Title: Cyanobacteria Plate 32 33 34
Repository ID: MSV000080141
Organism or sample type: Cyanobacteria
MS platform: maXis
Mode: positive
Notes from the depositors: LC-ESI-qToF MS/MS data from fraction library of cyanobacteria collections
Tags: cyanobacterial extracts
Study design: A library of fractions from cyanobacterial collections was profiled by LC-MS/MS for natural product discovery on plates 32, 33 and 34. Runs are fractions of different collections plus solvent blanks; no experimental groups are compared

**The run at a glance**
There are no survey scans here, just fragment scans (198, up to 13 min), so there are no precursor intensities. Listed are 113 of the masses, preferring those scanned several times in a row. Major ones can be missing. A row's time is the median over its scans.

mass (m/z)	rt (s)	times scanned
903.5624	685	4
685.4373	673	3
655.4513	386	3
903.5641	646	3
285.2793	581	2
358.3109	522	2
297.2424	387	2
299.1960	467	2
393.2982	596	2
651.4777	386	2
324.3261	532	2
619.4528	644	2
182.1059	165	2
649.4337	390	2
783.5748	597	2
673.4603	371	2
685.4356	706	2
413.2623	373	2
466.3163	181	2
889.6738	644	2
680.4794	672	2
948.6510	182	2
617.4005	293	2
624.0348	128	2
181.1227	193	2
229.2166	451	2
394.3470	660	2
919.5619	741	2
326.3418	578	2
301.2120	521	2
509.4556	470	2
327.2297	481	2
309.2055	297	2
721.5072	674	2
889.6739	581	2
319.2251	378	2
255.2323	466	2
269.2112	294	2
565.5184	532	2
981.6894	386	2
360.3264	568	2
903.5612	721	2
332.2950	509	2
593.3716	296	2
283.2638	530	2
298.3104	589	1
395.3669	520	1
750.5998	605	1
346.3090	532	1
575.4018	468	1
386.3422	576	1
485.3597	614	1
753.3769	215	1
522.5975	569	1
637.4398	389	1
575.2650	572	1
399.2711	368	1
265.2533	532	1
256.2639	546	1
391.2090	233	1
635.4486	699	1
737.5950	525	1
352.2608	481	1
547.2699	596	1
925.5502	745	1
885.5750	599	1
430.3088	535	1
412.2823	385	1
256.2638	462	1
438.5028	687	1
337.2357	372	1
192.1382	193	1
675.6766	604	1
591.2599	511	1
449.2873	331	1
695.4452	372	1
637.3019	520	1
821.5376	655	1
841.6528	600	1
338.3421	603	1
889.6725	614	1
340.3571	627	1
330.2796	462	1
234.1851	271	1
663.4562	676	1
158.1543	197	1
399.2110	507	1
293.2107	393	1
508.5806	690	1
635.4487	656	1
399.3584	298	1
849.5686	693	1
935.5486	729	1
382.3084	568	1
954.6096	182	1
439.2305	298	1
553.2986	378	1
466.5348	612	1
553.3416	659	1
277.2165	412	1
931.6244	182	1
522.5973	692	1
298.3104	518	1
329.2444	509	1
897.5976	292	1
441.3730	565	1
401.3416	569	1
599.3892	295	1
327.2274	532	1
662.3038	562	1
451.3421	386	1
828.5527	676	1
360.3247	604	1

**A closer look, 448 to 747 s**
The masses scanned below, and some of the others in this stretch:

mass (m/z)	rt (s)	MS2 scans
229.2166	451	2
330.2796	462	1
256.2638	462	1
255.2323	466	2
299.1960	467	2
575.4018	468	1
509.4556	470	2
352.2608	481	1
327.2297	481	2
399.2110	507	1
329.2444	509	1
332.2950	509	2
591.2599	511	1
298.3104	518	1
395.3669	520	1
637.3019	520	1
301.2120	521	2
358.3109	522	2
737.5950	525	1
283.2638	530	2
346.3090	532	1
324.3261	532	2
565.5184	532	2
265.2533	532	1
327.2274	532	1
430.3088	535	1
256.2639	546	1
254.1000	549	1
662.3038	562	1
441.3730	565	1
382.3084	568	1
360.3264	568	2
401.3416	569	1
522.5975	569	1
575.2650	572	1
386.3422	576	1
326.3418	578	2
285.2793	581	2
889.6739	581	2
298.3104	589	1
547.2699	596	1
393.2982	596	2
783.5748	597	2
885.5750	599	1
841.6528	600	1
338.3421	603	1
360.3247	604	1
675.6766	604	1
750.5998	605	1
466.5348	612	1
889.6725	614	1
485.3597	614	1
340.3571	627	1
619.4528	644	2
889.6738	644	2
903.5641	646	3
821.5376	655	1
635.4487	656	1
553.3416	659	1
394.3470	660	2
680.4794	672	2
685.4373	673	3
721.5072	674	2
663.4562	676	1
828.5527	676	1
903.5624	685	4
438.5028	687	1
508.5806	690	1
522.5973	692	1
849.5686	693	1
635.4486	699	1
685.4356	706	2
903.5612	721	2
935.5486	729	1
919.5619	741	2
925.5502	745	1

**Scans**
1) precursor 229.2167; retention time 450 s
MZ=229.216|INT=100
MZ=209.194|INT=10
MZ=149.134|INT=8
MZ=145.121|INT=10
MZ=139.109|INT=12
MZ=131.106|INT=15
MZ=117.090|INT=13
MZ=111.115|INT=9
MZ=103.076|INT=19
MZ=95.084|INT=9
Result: C14H29O2+; most likely C14H28O2 as [M+H]+. No structure assigned.

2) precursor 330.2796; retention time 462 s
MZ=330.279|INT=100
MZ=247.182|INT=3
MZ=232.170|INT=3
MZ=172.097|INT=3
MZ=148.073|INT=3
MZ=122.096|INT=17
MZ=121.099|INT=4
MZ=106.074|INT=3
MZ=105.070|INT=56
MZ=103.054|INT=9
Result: The ion is C22H36NO+.
Fragment ions: m/z 330.279 C22H36NO+ (precursor) | m/z 232.170 C15H22NO+ loss of C7H14 | m/z 122.096 C8H12N+ | m/z 105.070 C8H9+ | m/z 103.054 C8H7+

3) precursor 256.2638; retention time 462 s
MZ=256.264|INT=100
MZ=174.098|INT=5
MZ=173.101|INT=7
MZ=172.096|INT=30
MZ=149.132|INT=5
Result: Tentative composition C16H34NO+. A better scan would help confirm this.

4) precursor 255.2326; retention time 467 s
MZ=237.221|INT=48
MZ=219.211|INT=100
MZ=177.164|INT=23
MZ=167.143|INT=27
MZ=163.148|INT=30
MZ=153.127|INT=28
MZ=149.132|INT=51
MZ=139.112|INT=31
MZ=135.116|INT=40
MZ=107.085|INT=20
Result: The ion is C16H31O2+.
Fragment ions: m/z 237.221 C16H29O+ loss of H2O | m/z 219.211 C16H27+ loss of 2 H2O | m/z 177.164 C13H21+ | m/z 167.143 C11H19O+ loss of C5H12O | m/z 153.127 C10H17O+ | m/z 139.112 C9H15O+ | m/z 135.116 C10H15+ | m/z 107.085 C8H11+

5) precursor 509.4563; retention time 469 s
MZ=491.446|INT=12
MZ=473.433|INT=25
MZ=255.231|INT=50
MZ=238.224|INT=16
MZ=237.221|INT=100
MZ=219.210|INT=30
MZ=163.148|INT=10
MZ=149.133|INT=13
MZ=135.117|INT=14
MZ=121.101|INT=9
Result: The ion is C32H61O4+.
Fragment ions: m/z 491.446 C32H59O3+ loss of H2O | m/z 473.433 C32H57O2+ loss of 2 H2O | m/z 255.231 C16H31O2+ | m/z 237.221 C16H29O+ | m/z 219.210 C16H27+ | m/z 163.148 C12H19+ | m/z 149.133 C11H17+ | m/z 135.117 C10H15+ | m/z 121.101 C9H13+

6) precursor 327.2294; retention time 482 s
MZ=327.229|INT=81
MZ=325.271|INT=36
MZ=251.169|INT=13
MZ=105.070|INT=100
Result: Tentative composition C20H32NaO2+. A better scan would help confirm this.
Fragment ions: m/z 327.229 C20H32NaO2+ (precursor) | m/z 105.070 C8H9+
Candidates for C20H32O2 [M+Na]+, with the chance of each: Methandriol, CC12CCC(O)CC1=CCC1C2CCC2(C)C1CCC2(C)O, p=12% | not listed, p=88%

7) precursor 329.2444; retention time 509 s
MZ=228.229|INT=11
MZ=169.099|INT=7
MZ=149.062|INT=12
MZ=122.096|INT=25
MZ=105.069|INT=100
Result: Tentative composition C20H34NaO2+. A better scan would help confirm this.
Fragment ions: m/z 105.069 C8H9+
Candidates for C20H34O2 [M+Na]+, with the chance of each: mestanolone m, CC12CCC(O)CC1CCC1C2CCC2(C)C1CCC2(C)O, p=25% | not listed, p=75%

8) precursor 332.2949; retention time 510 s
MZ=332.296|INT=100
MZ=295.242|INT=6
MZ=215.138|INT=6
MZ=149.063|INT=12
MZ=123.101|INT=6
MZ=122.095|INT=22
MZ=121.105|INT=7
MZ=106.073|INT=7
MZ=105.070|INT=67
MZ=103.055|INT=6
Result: [M+H]+ of C22H37NO; probably phenylethylamide 331, CCCCCCCCCCCCCC(=O)NCCc1ccccc1 or a near isomer. A better scan would help confirm this.
Fragment ions: m/z 332.296 C22H38NO+ (precursor) | m/z 122.095 C8H12N+ | m/z 105.070 C8H9+ | m/z 103.055 C8H7+
Candidates for C22H37NO [M+H]+, with the chance of each: phenylethylamide 331, CCCCCCCCCCCCCC(=O)NCCc1ccccc1, p=33% | not listed, p=67%

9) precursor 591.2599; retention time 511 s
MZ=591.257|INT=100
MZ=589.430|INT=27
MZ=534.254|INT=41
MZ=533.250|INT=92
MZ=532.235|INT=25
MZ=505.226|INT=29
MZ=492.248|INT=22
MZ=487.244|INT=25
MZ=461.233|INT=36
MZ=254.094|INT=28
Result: Tentative composition C32H40NaO9+. A better scan would help confirm this.
Fragment ions: m/z 591.257 C32H40NaO9+ (precursor) | m/z 487.244 C29H36NaO5+ | m/z 461.233 C29H33O5+ | m/z 254.094 C16H14O3+•

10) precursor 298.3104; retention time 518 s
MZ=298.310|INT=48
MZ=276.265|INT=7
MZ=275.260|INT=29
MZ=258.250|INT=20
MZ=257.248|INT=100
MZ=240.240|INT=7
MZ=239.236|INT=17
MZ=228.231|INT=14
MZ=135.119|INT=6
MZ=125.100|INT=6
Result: Tentative composition C19H40NO+. Some main peaks are unassigned, so the spectrum may be mixed.

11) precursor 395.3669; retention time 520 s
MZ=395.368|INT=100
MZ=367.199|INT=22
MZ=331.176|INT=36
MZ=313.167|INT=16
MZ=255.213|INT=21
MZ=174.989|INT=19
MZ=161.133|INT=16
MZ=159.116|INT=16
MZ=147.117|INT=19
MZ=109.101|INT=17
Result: Low-mass fragments fit 161.133 C12H17+, 159.116 C12H15+, 147.117 C11H15+, 109.101 C8H13+.

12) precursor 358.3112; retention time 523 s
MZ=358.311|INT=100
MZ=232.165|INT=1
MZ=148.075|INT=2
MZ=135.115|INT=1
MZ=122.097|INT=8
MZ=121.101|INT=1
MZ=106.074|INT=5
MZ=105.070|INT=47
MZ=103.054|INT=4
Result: C24H40NO+; most likely C24H39NO as [M+H]+. No structure assigned.
Fragment ions: m/z 358.311 C24H40NO+ (precursor) | m/z 122.097 C8H12N+ | m/z 105.070 C8H9+ | m/z 103.054 C8H7+

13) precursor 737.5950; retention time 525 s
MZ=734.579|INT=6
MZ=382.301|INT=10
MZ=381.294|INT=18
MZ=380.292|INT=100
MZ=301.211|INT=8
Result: Comes out with scan 12, and the two masses fit one molecule, C24H39NO, as [M+H]+ there and [2M+Na]+ here. The ion is then C48H78N2NaO2+.
Fragment ions: m/z 380.292 C24H39NNaO+

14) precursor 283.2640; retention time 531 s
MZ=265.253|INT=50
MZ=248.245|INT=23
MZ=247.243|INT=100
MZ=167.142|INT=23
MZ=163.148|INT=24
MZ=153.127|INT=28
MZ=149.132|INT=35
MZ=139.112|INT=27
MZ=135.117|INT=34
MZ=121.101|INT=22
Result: The ion is C18H35O2+.
Fragment ions: m/z 265.253 C18H33O+ loss of H2O | m/z 247.243 C18H31+ loss of 2 H2O | m/z 167.142 C11H19O+ | m/z 153.127 C10H17O+ | m/z 149.132 C11H17+ | m/z 139.112 C9H15O+ | m/z 135.117 C10H15+ | m/z 121.101 C9H13+

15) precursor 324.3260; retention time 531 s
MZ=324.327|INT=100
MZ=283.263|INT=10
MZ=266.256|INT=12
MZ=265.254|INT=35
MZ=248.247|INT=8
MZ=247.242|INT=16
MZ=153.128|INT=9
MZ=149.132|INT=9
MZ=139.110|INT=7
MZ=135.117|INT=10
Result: Tentative composition C21H42NO+. A better scan would help confirm this.
Fragment ions: m/z 324.327 C21H42NO+ (precursor) | m/z 265.254 C18H33O+ loss of C3H9N | m/z 247.242 C18H31+ | m/z 153.128 C10H17O+ | m/z 149.132 C11H17+ | m/z 135.117 C10H15+

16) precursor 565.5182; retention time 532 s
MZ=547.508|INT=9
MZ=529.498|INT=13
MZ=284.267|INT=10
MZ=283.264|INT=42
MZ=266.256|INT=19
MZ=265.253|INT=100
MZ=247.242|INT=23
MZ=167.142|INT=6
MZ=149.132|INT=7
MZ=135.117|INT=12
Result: The ion is C36H69O4+.
Fragment ions: m/z 547.508 C36H67O3+ loss of H2O | m/z 529.498 C36H65O2+ loss of 2 H2O | m/z 283.264 C18H35O2+ | m/z 265.253 C18H33O+ | m/z 247.242 C18H31+ | m/z 167.142 C11H19O+ | m/z 149.132 C11H17+ | m/z 135.117 C10H15+

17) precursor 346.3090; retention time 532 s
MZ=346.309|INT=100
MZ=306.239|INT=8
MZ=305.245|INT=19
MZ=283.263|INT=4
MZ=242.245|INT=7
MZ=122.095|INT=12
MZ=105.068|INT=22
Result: Tentative composition C23H40NO+.

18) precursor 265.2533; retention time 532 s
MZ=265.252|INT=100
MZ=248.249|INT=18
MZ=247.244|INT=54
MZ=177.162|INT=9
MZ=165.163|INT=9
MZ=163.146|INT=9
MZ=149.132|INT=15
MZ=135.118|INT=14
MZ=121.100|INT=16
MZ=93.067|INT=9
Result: The ion is C18H33O+. A better scan would help confirm this.

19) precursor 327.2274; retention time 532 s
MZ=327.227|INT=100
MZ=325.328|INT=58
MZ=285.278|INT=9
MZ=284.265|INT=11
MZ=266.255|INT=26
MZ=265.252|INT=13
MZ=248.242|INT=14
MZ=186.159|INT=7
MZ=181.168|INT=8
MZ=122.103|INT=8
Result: Losses from the precursor: C6H10O4 to 181.168.

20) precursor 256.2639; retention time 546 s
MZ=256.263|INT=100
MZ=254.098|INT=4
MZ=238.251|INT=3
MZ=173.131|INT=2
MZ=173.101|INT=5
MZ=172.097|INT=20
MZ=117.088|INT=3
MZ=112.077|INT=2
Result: Tentative composition C16H34NO+.

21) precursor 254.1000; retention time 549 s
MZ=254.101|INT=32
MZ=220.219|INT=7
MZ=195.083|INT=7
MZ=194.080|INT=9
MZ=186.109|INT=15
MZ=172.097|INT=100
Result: C10H17NNaO5+; most likely C10H17NO5 as [M+Na]+. No structure assigned. Class: Carboxylic acids and derivatives.
Fragment ions: m/z 254.101 C10H17NNaO5+ (precursor) | m/z 194.080 C10H12NO3+ | m/z 172.097 C8H14NO3+ loss of C2H3NaO2
Candidates for C10H17NO5 [M+Na]+, with the chance of each: 2-[acetyl(2-acetyloxyethyl)amino]ethyl acetate, CC(=O)OCCN(CCOC(C)=O)C(C)=O, p=48% | not listed, p=52%

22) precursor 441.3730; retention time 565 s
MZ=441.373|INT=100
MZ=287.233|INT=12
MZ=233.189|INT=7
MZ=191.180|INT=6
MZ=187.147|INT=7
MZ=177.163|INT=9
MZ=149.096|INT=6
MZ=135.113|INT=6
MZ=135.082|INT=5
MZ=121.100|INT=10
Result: The ion is C30H49O2+. A better scan would help confirm this.

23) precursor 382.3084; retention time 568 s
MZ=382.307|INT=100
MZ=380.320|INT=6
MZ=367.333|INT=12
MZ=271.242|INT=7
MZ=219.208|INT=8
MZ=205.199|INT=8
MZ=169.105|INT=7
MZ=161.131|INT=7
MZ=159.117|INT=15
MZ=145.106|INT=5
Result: Tentative composition C24H41NNaO+. A better scan would help confirm this.

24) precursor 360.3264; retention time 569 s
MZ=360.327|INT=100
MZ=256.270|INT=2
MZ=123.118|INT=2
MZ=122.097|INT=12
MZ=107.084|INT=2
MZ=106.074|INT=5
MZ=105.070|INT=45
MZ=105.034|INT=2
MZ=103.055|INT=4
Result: [M+H]+ of C24H41NO; probably C16 0 N-Acyl 2-phenylethylamine, CCCCCCCCCCCCCCCC(=O)NCCc1ccccc1 or a near isomer.
Fragment ions: m/z 360.327 C24H42NO+ (precursor) | m/z 122.097 C8H12N+ | m/z 105.070 C8H9+ | m/z 103.055 C8H7+

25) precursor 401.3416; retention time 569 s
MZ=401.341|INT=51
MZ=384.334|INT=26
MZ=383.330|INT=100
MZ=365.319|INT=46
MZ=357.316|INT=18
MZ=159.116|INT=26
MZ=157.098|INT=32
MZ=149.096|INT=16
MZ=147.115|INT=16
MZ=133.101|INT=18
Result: C27H45O2+; most likely C27H44O2 as [M+H]+. No structure assigned.
Fragment ions: m/z 401.341 C27H45O2+ (precursor) | m/z 383.330 C27H43O+ loss of H2O | m/z 365.319 C27H41+ loss of 2 H2O | m/z 357.316 C25H41O+ loss of C2H4O | m/z 159.116 C12H15+ | m/z 149.096 C10H13O+ | m/z 133.101 C10H13+
Candidates for C27H44O2 [M+H]+, with the chance of each: alfacalcidol, C=C1C(=CC=C2CCCC3(C)C2CCC3C(C)CCCC(C)C)CC(O)CC1O, p=39% | 7-Dehydrocholesterol 5,6-oxide, CC(C)CCCC(C)C1CCC2C3=CC4OC45CC(O)CCC5(C)C3CCC21C, p=8% | Cholesta-5,7-diene-1,3-diol, CC(C)CCCC(C)C1CCC2C3=CC=C4CC(O)CC(O)C4(C)C3CCC21C, p=5% | CC(C)CCCC(C)C1CCC2C3C(C=O)=C4CC(O)CCC4(C)C3CCC12C, p=4% | CC(C)CCCC(C)C1CC2OC23C2CC=C4CC(O)CCC4(C)C2CCC13C, p=3% | not listed, p=41%

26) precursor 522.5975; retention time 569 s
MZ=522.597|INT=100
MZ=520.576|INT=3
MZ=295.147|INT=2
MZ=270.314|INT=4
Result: Tentative composition C36H76N+. A better scan would help confirm this.

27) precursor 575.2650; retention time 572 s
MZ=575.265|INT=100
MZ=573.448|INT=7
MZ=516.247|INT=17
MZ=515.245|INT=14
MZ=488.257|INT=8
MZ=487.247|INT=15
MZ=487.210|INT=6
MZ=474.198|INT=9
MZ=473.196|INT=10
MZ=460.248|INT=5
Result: Losses from the precursor: C2H4O2 to 515.245.

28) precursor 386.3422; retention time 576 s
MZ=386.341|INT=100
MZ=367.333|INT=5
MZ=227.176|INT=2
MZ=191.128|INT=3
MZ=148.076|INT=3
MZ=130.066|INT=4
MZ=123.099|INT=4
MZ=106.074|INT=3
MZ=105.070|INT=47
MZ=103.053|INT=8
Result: The ion is C26H44NO+. A better scan would help confirm this.
Fragment ions: m/z 386.341 C26H44NO+ (precursor) | m/z 148.076 C9H10NO+ | m/z 130.066 C9H8N+ | m/z 105.070 C8H9+ | m/z 103.053 C8H7+

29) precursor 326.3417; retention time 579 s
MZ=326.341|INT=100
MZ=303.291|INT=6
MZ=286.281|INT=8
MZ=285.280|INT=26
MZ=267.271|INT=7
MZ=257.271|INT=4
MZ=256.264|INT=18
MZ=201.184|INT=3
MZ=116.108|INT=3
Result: The ion is C21H44NO+. A better scan would help confirm this.

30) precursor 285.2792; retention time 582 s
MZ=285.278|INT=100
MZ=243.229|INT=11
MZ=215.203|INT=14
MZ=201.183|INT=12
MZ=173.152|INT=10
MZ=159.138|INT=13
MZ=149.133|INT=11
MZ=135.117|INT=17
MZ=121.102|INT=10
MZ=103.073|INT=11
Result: The ion is C18H37O2+. A better scan would help confirm this.

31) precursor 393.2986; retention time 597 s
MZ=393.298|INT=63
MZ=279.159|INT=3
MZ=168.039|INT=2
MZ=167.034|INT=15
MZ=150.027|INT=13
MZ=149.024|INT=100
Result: C22H42NaO4+; most likely C22H42O4 as [M+Na]+. No structure assigned.

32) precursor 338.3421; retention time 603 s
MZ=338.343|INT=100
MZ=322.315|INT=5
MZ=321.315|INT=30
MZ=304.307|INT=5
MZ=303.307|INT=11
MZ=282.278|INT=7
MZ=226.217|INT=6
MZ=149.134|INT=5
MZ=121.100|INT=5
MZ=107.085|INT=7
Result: Likely the lipid FA 22:1 amide (C22H43NO, [M+H]+).
Fragment ions: m/z 338.343 C22H44NO+ (precursor) | m/z 321.315 C22H41O+ loss of NH3 | m/z 282.278 C18H36NO+ loss of C4H8 | m/z 226.217 C14H28NO+ | m/z 107.085 C8H11+

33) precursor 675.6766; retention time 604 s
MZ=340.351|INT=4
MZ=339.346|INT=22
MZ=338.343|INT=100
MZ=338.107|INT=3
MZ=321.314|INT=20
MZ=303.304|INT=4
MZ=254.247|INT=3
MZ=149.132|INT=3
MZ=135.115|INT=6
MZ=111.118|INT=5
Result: Comes out with scan 32, and together they fit one molecule, C22H43NO, as [M+H]+ there and [2M+H]+ here. The ion is then C44H87N2O2+.
Fragment ions: m/z 338.343 C22H44NO+ | m/z 321.314 C22H41O+ | m/z 303.304 C22H39+ | m/z 111.118 C8H15+

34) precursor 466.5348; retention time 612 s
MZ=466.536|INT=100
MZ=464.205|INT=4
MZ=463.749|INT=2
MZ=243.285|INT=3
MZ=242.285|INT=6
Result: The ion is C32H68N+.

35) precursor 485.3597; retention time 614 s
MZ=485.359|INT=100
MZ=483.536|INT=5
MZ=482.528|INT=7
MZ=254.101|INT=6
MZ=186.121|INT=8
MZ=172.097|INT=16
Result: Tentative composition C29H50NaO4+. This ion alone may not settle the call.

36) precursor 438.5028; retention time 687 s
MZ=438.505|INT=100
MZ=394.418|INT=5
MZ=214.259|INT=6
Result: Tentative composition C30H64N+. A better scan would help confirm this.

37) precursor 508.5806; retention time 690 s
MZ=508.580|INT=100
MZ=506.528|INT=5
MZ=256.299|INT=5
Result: Tentative composition C35H74N+.
Fragment ions: m/z 508.580 C35H74N+ (precursor) | m/z 256.299 C17H38N+

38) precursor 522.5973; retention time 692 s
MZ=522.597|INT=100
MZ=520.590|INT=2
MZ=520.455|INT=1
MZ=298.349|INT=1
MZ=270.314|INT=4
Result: The ion is C36H76N+.
Fragment ions: m/z 522.597 C36H76N+ (precursor) | m/z 298.349 C20H44N+ | m/z 270.314 C18H40N+

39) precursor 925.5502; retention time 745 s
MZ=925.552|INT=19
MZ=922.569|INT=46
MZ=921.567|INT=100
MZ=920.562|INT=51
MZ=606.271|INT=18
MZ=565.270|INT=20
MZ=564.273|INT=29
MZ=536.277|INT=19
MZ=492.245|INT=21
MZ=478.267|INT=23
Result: Tentative composition C55H74N4NaO7+. A better scan would help confirm this.
Fragment ions: m/z 925.552 C55H74N4NaO7+ (precursor) | m/z 606.271 C38H37N3NaO3+

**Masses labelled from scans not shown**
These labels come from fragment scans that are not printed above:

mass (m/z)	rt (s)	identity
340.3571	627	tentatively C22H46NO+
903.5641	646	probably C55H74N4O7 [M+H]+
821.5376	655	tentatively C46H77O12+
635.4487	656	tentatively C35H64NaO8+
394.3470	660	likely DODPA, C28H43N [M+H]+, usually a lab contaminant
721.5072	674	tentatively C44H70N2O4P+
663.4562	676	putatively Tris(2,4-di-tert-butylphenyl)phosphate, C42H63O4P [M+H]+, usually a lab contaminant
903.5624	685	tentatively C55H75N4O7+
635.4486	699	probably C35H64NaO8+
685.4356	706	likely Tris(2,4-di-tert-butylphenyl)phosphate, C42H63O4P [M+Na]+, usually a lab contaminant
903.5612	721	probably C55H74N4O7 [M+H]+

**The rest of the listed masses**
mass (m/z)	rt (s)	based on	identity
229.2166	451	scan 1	probably C14H28O2 [M+H]+
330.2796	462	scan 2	C22H36NO+
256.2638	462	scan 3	tentatively C16H34NO+
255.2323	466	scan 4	C16H31O2+
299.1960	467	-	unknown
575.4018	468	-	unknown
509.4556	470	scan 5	C32H61O4+
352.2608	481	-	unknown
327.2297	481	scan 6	tentatively C20H32NaO2+
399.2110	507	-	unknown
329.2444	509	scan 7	tentatively C20H34NaO2+
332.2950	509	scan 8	likely phenylethylamide 331 or an isomer, C22H37NO [M+H]+
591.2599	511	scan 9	tentatively C32H40NaO9+
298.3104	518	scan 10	tentatively C19H40NO+ (the spectrum may be mixed)
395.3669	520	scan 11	unknown
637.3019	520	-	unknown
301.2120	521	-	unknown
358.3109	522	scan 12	probably C24H39NO [M+H]+
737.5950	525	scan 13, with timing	probably [2M+Na]+ of the molecule that gives 358.3109 (C24H39NO)
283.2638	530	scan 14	C18H35O2+
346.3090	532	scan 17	tentatively C23H40NO+
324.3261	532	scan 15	tentatively C21H42NO+
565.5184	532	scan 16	C36H69O4+
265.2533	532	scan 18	probably C18H33O+
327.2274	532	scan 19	unknown
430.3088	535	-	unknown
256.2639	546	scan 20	tentatively C16H34NO+
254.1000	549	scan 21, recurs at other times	probably C10H17NO5 [M+Na]+ (perhaps background, or a peak's tail)
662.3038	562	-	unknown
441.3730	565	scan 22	probably C30H49O2+
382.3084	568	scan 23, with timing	probably [M+Na]+ of the molecule that gives 360.3264 (likely C16 0 N-Acyl 2-phenylethylamine or an isomer)
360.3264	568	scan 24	likely C16 0 N-Acyl 2-phenylethylamine or an isomer, C24H41NO [M+H]+
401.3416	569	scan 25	probably C27H44O2 [M+H]+
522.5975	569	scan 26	tentatively C36H76N+
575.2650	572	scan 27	unknown
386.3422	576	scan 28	probably C26H44NO+
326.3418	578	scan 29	probably C21H44NO+
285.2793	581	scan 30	probably C18H37O2+
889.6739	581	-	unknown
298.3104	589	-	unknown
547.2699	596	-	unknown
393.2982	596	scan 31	probably C22H42O4 [M+Na]+
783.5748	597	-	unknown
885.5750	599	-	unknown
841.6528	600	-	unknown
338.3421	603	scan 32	likely FA 22:1 amide, C22H43NO [M+H]+, usually a lab contaminant
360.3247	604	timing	probably [M+Na]+ of the molecule that gives 338.3421 (likely FA 22:1 amide), usually a lab contaminant
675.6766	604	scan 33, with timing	probably [2M+H]+ of the molecule that gives 338.3421 (likely FA 22:1 amide), usually a lab contaminant
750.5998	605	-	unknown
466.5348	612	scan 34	probably C32H68N+
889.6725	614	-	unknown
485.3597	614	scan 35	tentatively C29H50NaO4+
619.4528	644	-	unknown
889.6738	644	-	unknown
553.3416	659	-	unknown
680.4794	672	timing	probably [M+NH4]+ of the molecule that gives 663.4562 (putatively Tris(2,4-di-tert-butylphenyl)phosphate), usually a lab contaminant
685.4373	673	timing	probably [M+Na]+ of the molecule that gives 663.4562 (putatively Tris(2,4-di-tert-butylphenyl)phosphate), usually a lab contaminant
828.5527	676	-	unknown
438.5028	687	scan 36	tentatively C30H64N+
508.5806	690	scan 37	tentatively C35H74N+
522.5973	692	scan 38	C36H76N+
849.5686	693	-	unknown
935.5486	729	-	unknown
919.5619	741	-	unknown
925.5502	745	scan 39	tentatively C55H74N4NaO7+

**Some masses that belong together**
- At 522 s, 2 masses probably come from one molecule, C24H39NO: 358.3109 [M+H]+ and 737.5950 [2M+Na]+.
- At 568 s, 2 masses probably come from one molecule, likely C16 0 N-Acyl 2-phenylethylamine or an isomer (C24H41NO): 360.3264 [M+H]+ and 382.3084 [M+Na]+.
- At 603 s, 3 masses probably come from one molecule, likely FA 22:1 amide (C22H43NO), usually a lab contaminant: 338.3421 [M+H]+, 360.3247 [M+Na]+ and 675.6766 [2M+H]+.
- At 676 s, 3 masses probably come from one molecule, putatively Tris(2,4-di-tert-butylphenyl)phosphate (C42H63O4P), usually a lab contaminant: 663.4562 [M+H]+, 685.4373 [M+Na]+ and 680.4794 [M+NH4]+.